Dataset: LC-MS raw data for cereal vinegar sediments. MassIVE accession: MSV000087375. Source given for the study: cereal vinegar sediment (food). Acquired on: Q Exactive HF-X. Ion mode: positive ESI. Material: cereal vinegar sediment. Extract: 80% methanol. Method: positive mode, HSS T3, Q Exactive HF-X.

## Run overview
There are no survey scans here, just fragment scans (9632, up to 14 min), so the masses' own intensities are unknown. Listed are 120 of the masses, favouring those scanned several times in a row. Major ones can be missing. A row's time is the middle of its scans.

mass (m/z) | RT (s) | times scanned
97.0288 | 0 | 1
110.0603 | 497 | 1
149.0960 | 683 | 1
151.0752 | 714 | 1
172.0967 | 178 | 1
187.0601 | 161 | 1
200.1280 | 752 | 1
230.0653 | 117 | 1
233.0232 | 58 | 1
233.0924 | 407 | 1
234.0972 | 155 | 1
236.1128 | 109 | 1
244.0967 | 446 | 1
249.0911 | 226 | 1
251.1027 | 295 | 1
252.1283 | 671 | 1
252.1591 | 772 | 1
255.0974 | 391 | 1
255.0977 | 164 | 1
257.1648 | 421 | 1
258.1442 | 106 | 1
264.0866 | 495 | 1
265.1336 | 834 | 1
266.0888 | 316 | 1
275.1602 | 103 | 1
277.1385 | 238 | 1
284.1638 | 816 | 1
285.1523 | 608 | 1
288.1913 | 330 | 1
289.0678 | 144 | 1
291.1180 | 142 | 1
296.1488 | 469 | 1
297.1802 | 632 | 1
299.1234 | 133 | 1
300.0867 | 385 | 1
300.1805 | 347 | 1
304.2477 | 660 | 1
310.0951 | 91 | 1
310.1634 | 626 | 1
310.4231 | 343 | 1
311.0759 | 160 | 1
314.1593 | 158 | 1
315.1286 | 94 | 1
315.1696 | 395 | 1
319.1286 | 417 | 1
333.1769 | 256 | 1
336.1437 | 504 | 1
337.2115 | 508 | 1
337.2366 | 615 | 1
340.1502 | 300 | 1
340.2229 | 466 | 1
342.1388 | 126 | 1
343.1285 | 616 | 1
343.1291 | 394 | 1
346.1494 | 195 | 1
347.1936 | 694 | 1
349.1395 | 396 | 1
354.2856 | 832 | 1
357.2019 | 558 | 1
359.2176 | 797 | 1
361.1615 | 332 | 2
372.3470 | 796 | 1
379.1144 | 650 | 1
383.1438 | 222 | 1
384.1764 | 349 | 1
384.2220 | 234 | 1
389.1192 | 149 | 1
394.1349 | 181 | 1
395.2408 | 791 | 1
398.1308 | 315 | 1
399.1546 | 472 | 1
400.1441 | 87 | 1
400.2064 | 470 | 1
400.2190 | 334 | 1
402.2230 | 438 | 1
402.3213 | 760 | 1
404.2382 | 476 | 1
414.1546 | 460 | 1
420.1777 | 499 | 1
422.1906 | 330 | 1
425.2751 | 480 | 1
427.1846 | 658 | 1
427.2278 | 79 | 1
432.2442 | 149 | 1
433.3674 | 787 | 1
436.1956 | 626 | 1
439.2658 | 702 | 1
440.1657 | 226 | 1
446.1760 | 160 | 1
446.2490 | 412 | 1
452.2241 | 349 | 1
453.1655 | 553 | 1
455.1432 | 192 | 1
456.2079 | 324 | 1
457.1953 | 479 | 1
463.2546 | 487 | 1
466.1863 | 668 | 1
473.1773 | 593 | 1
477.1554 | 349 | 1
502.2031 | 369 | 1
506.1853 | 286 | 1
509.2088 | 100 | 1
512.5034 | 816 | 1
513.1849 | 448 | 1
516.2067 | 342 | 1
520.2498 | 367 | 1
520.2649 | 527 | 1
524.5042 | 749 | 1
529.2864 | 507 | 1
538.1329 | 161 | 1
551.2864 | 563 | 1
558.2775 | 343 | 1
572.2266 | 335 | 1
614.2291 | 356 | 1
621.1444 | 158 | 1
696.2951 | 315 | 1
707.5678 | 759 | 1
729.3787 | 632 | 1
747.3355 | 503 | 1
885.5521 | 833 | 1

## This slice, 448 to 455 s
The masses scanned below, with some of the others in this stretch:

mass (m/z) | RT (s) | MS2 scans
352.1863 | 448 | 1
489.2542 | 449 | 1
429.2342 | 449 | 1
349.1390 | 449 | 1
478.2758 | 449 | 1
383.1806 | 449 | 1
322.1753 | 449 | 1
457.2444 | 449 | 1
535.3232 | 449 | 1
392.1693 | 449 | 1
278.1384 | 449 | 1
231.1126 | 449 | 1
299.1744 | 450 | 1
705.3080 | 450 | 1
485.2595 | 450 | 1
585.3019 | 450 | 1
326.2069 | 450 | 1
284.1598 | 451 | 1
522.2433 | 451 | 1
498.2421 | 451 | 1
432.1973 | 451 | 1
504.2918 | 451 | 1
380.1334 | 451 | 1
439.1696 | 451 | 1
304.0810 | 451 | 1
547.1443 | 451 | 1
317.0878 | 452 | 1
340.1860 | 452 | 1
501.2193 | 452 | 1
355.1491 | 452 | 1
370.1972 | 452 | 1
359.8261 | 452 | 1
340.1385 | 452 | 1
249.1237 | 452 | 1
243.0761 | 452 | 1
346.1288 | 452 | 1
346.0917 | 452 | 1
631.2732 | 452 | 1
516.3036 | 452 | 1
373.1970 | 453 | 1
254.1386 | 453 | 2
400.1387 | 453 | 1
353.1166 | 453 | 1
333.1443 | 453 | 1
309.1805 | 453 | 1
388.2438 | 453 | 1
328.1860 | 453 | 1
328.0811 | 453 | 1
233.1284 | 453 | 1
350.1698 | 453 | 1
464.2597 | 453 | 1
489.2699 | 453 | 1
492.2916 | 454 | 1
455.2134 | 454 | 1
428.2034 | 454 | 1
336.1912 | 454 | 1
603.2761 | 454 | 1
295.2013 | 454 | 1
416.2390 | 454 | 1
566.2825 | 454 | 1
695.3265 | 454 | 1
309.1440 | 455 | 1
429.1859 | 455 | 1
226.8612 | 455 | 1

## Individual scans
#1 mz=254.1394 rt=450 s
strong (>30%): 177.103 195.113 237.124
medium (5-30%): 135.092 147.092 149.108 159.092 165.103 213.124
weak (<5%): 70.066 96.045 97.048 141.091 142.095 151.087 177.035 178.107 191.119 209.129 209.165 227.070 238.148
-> Ion formula probably C13H20NO4+. A better scan would help confirm this. Much of the strong signal is not assigned to this ion.

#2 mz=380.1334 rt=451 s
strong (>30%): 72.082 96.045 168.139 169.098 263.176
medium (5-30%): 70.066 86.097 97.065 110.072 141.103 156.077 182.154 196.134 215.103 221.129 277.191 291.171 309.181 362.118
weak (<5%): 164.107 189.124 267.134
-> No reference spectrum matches. Formula: undetermined. Small ions: 169.098 C8H13N2O2+, 168.139 C10H18NO+, 156.077 C6H10N3O2+, 141.103 C7H13N2O+, 110.072 C5H8N3+, 97.065 C6H9O+, 96.045 C5H6NO+, 86.097 C5H12N+, 72.082 C4H10N+, 70.066 C4H8N+.

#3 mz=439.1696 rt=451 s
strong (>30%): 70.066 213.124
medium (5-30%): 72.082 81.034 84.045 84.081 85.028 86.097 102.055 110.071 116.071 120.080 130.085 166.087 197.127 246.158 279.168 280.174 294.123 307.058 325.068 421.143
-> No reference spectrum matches. Formula: undetermined. Small ions: 116.071 C5H10NO2+, 86.097 C5H12N+, 85.028 C4H5O2+, 84.081 C5H10N+, 84.045 C4H6NO+, 81.034 C5H5O+, 72.082 C4H10N+, 70.066 C4H8N+.

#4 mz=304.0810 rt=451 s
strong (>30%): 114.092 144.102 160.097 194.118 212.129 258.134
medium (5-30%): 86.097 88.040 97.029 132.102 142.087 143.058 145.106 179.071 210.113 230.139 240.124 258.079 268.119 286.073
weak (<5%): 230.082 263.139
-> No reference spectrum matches. Formula: undetermined. Mass differences fit H2O to 286.073. Small ions: 160.097 C7H14NO3+, 144.102 C7H14NO2+, 142.087 C7H12NO2+, 132.102 C6H14NO2+, 114.092 C6H12NO+, 97.029 C5H5O2+, 88.040 C3H6NO2+, 86.097 C5H12N+.

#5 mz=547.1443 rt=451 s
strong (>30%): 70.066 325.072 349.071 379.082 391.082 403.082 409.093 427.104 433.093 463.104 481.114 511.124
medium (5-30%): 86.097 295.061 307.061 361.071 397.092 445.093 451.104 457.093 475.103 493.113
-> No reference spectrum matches. Formula: undetermined. Small ions: 86.097 C5H12N+, 70.066 C4H8N+.

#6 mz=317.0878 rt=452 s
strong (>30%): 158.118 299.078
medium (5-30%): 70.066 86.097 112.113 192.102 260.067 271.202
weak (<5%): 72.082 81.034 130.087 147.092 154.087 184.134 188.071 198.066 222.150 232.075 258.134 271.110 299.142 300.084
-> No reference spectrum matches. Formula: undetermined. Mass differences fit H2O to 299.078. Small ions: 112.113 C7H14N+, 86.097 C5H12N+, 70.066 C4H8N+.

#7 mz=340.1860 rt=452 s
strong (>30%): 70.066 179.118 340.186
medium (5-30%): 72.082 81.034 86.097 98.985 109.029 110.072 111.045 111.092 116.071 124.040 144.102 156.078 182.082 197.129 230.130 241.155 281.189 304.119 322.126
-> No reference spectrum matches. Candidate ion formulas, none certain: C16H26N3O5+ 0.26. Small ions: 156.078 C6H10N3O2+, 124.040 C6H6NO2+, 116.071 C5H10NO2+, 111.092 C6H11N2+, 111.045 C6H7O2+, 110.072 C5H8N3+, 109.029 C6H5O2+, 86.097 C5H12N+, 81.034 C5H5O+, 72.082 C4H10N+, 70.066 C4H8N+.

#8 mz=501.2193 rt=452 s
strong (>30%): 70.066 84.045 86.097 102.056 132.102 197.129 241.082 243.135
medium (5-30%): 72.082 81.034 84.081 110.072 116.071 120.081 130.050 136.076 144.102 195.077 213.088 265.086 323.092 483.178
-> Likely formula C21H32N4O10 ([M+H]+, ion C21H33N4O10+). Estimated probability 0.85.
Assigned peaks:
m/z 70.066 C4H8N+
m/z 72.082 C4H10N+
m/z 81.034 C5H5O+
m/z 84.045 C4H6NO+
m/z 84.081 C5H10N+
m/z 86.097 C5H12N+
m/z 102.056 C4H8NO2+
m/z 110.072 C5H8N3+
m/z 116.071 C5H10NO2+
m/z 120.081 C8H10N+
m/z 130.050 C5H8NO3+
m/z 132.102 C6H14NO2+
m/z 136.076 C8H10NO+
m/z 144.102 C7H14NO2+
m/z 195.077 C9H11N2O3+
m/z 197.129 C10H17N2O2+
m/z 213.088 C9H13N2O4+
m/z 241.082 C10H13N2O5+
m/z 243.135 C11H19N2O4+
m/z 265.086 C15H11N3O2+•
m/z 323.092 C19H15O5+

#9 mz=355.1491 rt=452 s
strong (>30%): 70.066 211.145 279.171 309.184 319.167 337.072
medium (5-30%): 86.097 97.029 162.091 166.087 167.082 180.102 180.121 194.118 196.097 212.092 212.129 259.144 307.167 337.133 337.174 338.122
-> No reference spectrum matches. Formula: undetermined. Small ions: 167.082 C8H11N2O2+, 97.029 C5H5O2+, 86.097 C5H12N+, 70.066 C4H8N+.

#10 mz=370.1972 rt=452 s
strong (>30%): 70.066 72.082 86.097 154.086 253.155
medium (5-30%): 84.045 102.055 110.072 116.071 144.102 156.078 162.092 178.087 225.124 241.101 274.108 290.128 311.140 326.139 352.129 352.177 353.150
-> Ion formula probably C17H28N3O6+. Estimated probability 0.51.
Assigned peaks:
m/z 70.066 C4H8N+
m/z 72.082 C4H10N+
m/z 84.045 C4H6NO+
m/z 86.097 C5H12N+
m/z 102.055 C4H8NO2+
m/z 110.072 C5H8N3+
m/z 116.071 C5H10NO2+
m/z 144.102 C7H14NO2+
m/z 154.086 C8H12NO2+
m/z 156.078 C6H10N3O2+
m/z 162.092 C10H12NO+
m/z 178.087 C10H12NO2+ (loss of C7H16N2O4)
m/z 225.124 C11H17N2O3+ (loss of C6H11NO3)
m/z 253.155 C13H21N2O3+ (loss of C4H7NO3)
m/z 274.108 C15H16NO4+
m/z 290.128 C15H18N2O4+•

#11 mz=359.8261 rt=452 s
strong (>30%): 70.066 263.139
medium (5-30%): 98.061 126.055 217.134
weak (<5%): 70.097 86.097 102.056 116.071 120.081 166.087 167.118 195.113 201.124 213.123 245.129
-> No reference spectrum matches. Formula: undetermined. Small ions: 126.055 C6H8NO2+, 98.061 C5H8NO+, 70.066 C4H8N+.

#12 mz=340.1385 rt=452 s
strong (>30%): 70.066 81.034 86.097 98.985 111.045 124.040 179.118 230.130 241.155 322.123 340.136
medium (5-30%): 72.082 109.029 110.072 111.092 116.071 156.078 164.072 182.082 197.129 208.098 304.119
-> Ion formula probably C16H22NO7+. Estimated probability 0.72.
Assigned peaks:
m/z 70.066 C4H8N+
m/z 72.082 C4H10N+
m/z 81.034 C5H5O+
m/z 86.097 C5H12N+
m/z 109.029 C6H5O2+
m/z 111.045 C6H7O2+
m/z 116.071 C5H10NO2+
m/z 124.040 C6H6NO2+
m/z 164.072 C9H10NO2+ (loss of C7H12O5)
m/z 182.082 C9H12NO3+ (loss of C7H10O4)
m/z 208.098 C11H14NO3+ (loss of C5H8O4)
m/z 304.119 C16H18NO5+ (loss of 2 H2O)

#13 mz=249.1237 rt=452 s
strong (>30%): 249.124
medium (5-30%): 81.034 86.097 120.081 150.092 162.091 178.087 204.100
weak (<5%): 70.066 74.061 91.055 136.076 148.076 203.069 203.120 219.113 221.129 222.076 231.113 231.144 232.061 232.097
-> Composition C13H17N2O3+; not identified further. Estimated probability 0.91.
Assigned peaks:
m/z 70.066 C4H8N+ (loss of C9H9NO3)
m/z 74.061 C3H8NO+ (loss of C10H9NO2)
m/z 81.034 C5H5O+ (loss of C8H12N2O2)
m/z 86.097 C5H12N+ (loss of C8H5NO3)
m/z 91.055 C7H7+ (loss of C6H10N2O3)
m/z 120.081 C8H10N+ (loss of C5H7NO3)
m/z 136.076 C8H10NO+ (loss of C5H7NO2)
m/z 148.076 C9H10NO+ (loss of C4H7NO2)
m/z 150.092 C9H12NO+ (loss of C4H5NO2)
m/z 162.091 C10H12NO+ (loss of C3H5NO2)
m/z 178.087 C10H12NO2+ (loss of C3H5NO)
m/z 203.120 C12H15N2O+ (loss of CH2O2)
m/z 221.129 C12H17N2O2+ (loss of CO)
m/z 231.113 C13H15N2O2+ (loss of H2O)
m/z 232.097 C13H14NO3+ (loss of NH3)
m/z 249.124 C13H17N2O3+ precursor

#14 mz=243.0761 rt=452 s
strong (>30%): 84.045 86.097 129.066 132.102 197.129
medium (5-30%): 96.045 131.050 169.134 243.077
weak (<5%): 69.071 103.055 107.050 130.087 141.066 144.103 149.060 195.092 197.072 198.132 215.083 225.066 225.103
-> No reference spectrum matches. Formula: undetermined. Small ions: 132.102 C6H14NO2+, 129.066 C5H9N2O2+, 96.045 C5H6NO+, 86.097 C5H12N+, 84.045 C4H6NO+.

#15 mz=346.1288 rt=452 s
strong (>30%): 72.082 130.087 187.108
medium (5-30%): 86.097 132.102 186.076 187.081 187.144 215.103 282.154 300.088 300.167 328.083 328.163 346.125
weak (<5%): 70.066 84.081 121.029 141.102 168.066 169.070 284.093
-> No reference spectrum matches. Formula: undetermined. Small ions: 132.102 C6H14NO2+, 130.087 C6H12NO2+, 86.097 C5H12N+, 72.082 C4H10N+.

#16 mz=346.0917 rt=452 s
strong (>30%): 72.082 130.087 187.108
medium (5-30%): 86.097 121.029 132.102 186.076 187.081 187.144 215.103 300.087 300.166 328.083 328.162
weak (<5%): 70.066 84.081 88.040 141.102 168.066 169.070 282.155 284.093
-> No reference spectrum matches. Formula: undetermined. Small ions: 132.102 C6H14NO2+, 130.087 C6H12NO2+, 86.097 C5H12N+, 72.082 C4H10N+.

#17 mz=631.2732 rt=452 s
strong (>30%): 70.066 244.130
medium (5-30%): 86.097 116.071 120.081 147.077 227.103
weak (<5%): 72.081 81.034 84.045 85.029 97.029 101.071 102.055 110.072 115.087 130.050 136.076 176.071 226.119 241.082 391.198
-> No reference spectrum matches. Formula: undetermined. Small ions: 147.077 C5H11N2O3+, 120.081 C8H10N+, 116.071 C5H10NO2+, 86.097 C5H12N+, 70.066 C4H8N+.

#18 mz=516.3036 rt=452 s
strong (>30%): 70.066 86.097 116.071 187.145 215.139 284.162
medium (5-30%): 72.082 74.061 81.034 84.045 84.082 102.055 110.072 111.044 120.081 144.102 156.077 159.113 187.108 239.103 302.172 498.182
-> Likely formula C23H41N5O8 ([M+H]+, ion C23H42N5O8+). Estimated probability 0.98.
Assigned peaks:
m/z 70.066 C4H8N+
m/z 72.082 C4H10N+
m/z 74.061 C3H8NO+
m/z 81.034 C5H5O+
m/z 84.045 C4H6NO+
m/z 84.082 C5H10N+
m/z 86.097 C5H12N+
m/z 102.055 C4H8NO2+
m/z 110.072 C5H8N3+
m/z 111.044 C6H7O2+
m/z 116.071 C5H10NO2+
m/z 120.081 C8H10N+
m/z 144.102 C7H14NO2+
m/z 156.077 C6H10N3O2+
m/z 159.113 C7H15N2O2+
m/z 187.108 C8H15N2O3+
m/z 187.145 C9H19N2O2+
m/z 215.139 C10H19N2O3+
m/z 284.162 C13H22N3O4+
m/z 302.172 C13H24N3O5+

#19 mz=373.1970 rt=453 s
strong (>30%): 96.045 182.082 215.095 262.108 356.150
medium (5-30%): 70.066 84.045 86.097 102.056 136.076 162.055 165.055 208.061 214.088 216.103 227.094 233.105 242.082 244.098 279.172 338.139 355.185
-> Ion formula probably C17H29N2O7+. Another ion of the same compound would help confirm this. Estimated probability 0.67.
Assigned peaks:
m/z 70.066 C4H8N+
m/z 84.045 C4H6NO+
m/z 86.097 C5H12N+
m/z 96.045 C5H6NO+
m/z 102.056 C4H8NO2+
m/z 136.076 C8H10NO+
m/z 162.055 C9H8NO2+
m/z 165.055 C9H9O3+
m/z 182.082 C9H12NO3+ (loss of C8H17NO4)
m/z 227.094 C14H13NO2+•
m/z 242.082 C14H12NO3+
m/z 244.098 C14H14NO3+
m/z 262.108 C14H16NO4+
m/z 279.172 C15H23N2O3+ (loss of C2H6O4)

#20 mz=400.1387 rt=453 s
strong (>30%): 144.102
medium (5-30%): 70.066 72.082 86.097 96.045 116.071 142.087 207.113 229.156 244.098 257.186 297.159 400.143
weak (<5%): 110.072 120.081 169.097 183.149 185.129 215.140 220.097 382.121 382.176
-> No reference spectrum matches. Formula: undetermined. Small ions: 144.102 C7H14NO2+, 142.087 C7H12NO2+, 116.071 C5H10NO2+, 96.045 C5H6NO+, 86.097 C5H12N+, 72.082 C4H10N+, 70.066 C4H8N+.

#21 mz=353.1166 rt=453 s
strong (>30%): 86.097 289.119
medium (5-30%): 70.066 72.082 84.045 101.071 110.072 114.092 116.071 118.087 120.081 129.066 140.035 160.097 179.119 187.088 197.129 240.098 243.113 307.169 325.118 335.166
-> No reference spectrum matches. Candidate ion formulas, none certain: C16H21N2O5S+ 0.48. Small ions: 160.097 C7H14NO3+, 140.035 C6H6NO3+, 120.081 C8H10N+, 118.087 C5H12NO2+, 116.071 C5H10NO2+, 114.092 C6H12NO+, 110.072 C5H8N3+, 101.071 C4H9N2O+, 86.097 C5H12N+, 84.045 C4H6NO+, 72.082 C4H10N+, 70.066 C4H8N+.

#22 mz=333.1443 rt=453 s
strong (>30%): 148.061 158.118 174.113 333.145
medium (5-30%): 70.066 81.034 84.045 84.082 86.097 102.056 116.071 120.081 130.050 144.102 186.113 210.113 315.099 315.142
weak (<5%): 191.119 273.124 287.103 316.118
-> Likely formula C17H20N2O5 ([M+H]+, ion C17H21N2O5+). Estimated probability 0.85.
Assigned peaks:
m/z 70.066 C4H8N+
m/z 81.034 C5H5O+
m/z 84.045 C4H6NO+
m/z 84.082 C5H10N+
m/z 86.097 C5H12N+
m/z 102.056 C4H8NO2+
m/z 116.071 C5H10NO2+
m/z 120.081 C8H10N+
m/z 130.050 C5H8NO3+
m/z 144.102 C7H14NO2+ (loss of C10H7NO3)
m/z 148.061 C5H10NO4+ (loss of C12H11NO)
m/z 158.118 C8H16NO2+ (loss of C9H5NO3)
m/z 174.113 C8H16NO3+ (loss of C9H5NO2)
m/z 186.113 C9H16NO3+ (loss of C8H5NO2)
m/z 191.119 C11H15N2O+ (loss of C6H6O4)
m/z 210.113 C11H16NO3+ (loss of C6H5NO2)
m/z 316.118 C17H18NO5+ (loss of NH3)
m/z 333.145 C17H21N2O5+ precursor

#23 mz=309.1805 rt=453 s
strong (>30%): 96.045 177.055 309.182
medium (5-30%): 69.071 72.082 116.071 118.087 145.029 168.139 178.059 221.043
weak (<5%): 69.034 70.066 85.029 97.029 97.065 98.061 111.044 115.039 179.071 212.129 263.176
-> Composition C16H25N2O4+; not identified further. Estimated probability 0.96.
Assigned peaks:
m/z 69.034 C4H5O+
m/z 69.071 C5H9+
m/z 72.082 C4H10N+
m/z 96.045 C5H6NO+
m/z 97.029 C5H5O2+
m/z 116.071 C5H10NO2+ (loss of C11H15NO2)
m/z 118.087 C5H12NO2+ (loss of C11H13NO2)
m/z 145.029 C9H5O2+
m/z 168.139 C10H18NO+ (loss of C6H7NO3)
m/z 177.055 C10H9O3+ (loss of C6H16N2O)
m/z 309.182 C16H25N2O4+ precursor

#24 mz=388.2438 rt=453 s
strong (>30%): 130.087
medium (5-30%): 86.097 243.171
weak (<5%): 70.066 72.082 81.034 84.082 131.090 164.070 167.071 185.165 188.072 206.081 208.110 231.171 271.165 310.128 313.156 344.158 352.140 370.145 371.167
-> Likely formula C18H33N3O6 ([M+H]+, ion C18H34N3O6+). Estimated probability 0.94. Likely class: Carboxylic acids and derivatives.
Assigned peaks:
m/z 70.066 C4H8N+
m/z 86.097 C5H12N+
m/z 130.087 C6H12NO2+
m/z 231.171 C11H23N2O3+ (loss of C7H11NO3)
m/z 243.171 C12H23N2O3+ (loss of C6H11NO3)

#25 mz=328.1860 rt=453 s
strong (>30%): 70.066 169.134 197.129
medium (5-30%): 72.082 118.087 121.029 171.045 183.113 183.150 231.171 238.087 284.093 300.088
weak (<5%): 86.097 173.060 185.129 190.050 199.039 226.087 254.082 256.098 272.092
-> Likely formula C15H25N3O5 ([M+H]+, ion C15H26N3O5+). Estimated probability 0.94.
Assigned peaks:
m/z 70.066 C4H8N+
m/z 72.082 C4H10N+
m/z 118.087 C5H12NO2+
m/z 121.029 C7H5O2+
m/z 169.134 C9H17N2O+ (loss of C6H9NO4)
m/z 171.045 C11H7O2+
m/z 183.113 C9H15N2O2+ (loss of C6H11NO3)
m/z 183.150 C10H19N2O+ (loss of C5H7NO4)
m/z 197.129 C10H17N2O2+ (loss of C5H9NO3)
m/z 231.171 C11H23N2O3+ (loss of C4H3NO2)

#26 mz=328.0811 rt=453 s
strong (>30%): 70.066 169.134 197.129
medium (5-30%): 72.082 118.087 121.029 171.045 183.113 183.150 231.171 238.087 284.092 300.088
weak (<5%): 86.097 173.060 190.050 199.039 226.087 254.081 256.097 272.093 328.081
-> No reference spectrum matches. Formula: undetermined. Mass differences fit CO to 300.088. Small ions: 118.087 C5H12NO2+, 72.082 C4H10N+, 70.066 C4H8N+.

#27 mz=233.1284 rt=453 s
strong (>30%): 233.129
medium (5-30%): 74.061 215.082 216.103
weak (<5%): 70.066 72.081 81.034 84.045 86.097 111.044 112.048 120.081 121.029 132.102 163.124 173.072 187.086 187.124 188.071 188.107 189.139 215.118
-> Composition C13H17N2O2+; not identified further. May be an in-source fragment. Estimated probability 0.99.
Assigned peaks:
m/z 70.066 C4H8N+ (loss of C9H9NO2)
m/z 72.081 C4H10N+ (loss of C9H7NO2)
m/z 74.061 C3H8NO+ (loss of C10H9NO)
m/z 81.034 C5H5O+ (loss of C8H12N2O)
m/z 84.045 C4H6NO+ (loss of C9H11NO)
m/z 86.097 C5H12N+ (loss of C8H5NO2)
m/z 111.044 C6H7O2+ (loss of C7H10N2)
m/z 120.081 C8H10N+ (loss of C5H7NO2)
m/z 121.029 C7H5O2+ (loss of C6H12N2)
m/z 163.124 C10H15N2+ (loss of C3H2O2)
m/z 173.072 C10H9N2O+ (loss of C3H8O)
m/z 187.124 C12H15N2+ (loss of CH2O2)
m/z 188.071 C11H10NO2+ (loss of C2H7N)
m/z 188.107 C12H14NO+ (loss of CH3NO)
m/z 189.139 C12H17N2+ (loss of CO2)
m/z 215.118 C13H15N2O+ (loss of H2O)
m/z 216.103 C13H14NO2+ (loss of NH3)
m/z 233.129 C13H17N2O2+ precursor

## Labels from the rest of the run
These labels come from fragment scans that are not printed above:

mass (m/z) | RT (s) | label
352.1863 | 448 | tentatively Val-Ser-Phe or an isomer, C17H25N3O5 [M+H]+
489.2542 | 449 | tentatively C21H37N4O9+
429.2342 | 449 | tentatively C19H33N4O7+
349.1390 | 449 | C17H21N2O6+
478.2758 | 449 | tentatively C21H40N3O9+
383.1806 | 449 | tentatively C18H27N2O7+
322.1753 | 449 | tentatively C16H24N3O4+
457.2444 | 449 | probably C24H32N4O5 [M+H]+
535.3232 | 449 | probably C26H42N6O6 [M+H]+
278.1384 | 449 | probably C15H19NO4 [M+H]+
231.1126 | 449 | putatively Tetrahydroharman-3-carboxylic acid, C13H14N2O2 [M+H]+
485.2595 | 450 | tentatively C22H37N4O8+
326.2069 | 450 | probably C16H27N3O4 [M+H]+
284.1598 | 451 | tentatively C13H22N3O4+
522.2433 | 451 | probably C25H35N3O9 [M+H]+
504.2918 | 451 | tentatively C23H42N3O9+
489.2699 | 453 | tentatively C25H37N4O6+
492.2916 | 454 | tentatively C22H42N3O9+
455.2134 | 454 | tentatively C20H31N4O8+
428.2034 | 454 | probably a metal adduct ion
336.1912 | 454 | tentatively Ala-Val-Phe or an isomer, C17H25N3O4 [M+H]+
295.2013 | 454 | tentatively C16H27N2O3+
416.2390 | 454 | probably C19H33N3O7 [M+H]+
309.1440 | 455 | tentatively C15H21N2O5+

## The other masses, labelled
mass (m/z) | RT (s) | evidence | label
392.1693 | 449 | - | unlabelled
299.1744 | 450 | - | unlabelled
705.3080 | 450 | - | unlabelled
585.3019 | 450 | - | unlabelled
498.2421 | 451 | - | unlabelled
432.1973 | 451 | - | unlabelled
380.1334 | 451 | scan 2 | unlabelled
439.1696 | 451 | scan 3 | unlabelled
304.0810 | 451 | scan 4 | unlabelled
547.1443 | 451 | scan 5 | unlabelled
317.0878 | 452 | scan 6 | unlabelled
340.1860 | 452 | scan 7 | unlabelled
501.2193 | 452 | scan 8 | probably C21H32N4O10 [M+H]+
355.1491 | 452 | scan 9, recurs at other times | unlabelled (perhaps background, or a peak's tail)
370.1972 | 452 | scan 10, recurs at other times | tentatively C17H28N3O6+ (perhaps background, or a peak's tail)
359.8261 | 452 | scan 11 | unlabelled
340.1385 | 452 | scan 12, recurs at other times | tentatively C16H22NO7+ (perhaps background, or a peak's tail)
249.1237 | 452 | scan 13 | C13H17N2O3+
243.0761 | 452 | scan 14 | unlabelled
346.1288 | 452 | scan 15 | unlabelled
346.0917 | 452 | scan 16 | unlabelled
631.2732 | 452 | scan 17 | unlabelled
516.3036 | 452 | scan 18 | probably C23H41N5O8 [M+H]+
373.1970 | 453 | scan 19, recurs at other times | tentatively C17H29N2O7+ (perhaps background, or a peak's tail)
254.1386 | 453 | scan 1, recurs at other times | tentatively C13H20NO4+ (the spectrum may be mixed) (perhaps background, or a peak's tail)
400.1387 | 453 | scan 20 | unlabelled
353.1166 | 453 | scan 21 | unlabelled
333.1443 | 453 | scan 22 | probably C17H20N2O5 [M+H]+
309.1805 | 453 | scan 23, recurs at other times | C16H25N2O4+ (perhaps background, or a peak's tail)
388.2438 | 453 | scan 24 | probably C18H33N3O6 [M+H]+
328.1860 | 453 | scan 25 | probably C15H25N3O5 [M+H]+
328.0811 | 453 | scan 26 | unlabelled
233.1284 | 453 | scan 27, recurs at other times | C13H17N2O2+ (perhaps background, or a peak's tail)
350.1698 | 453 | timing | probably [M+NH4]+ of the molecule that gives 333.1443 (C17H20N2O5)
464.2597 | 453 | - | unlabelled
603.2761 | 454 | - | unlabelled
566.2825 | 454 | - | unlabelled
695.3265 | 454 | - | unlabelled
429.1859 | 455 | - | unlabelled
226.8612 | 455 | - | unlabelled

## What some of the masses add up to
- At 453 s, 2 masses probably come from one molecule, C17H20N2O5: 333.1443 [M+H]+ and 350.1698 [M+NH4]+.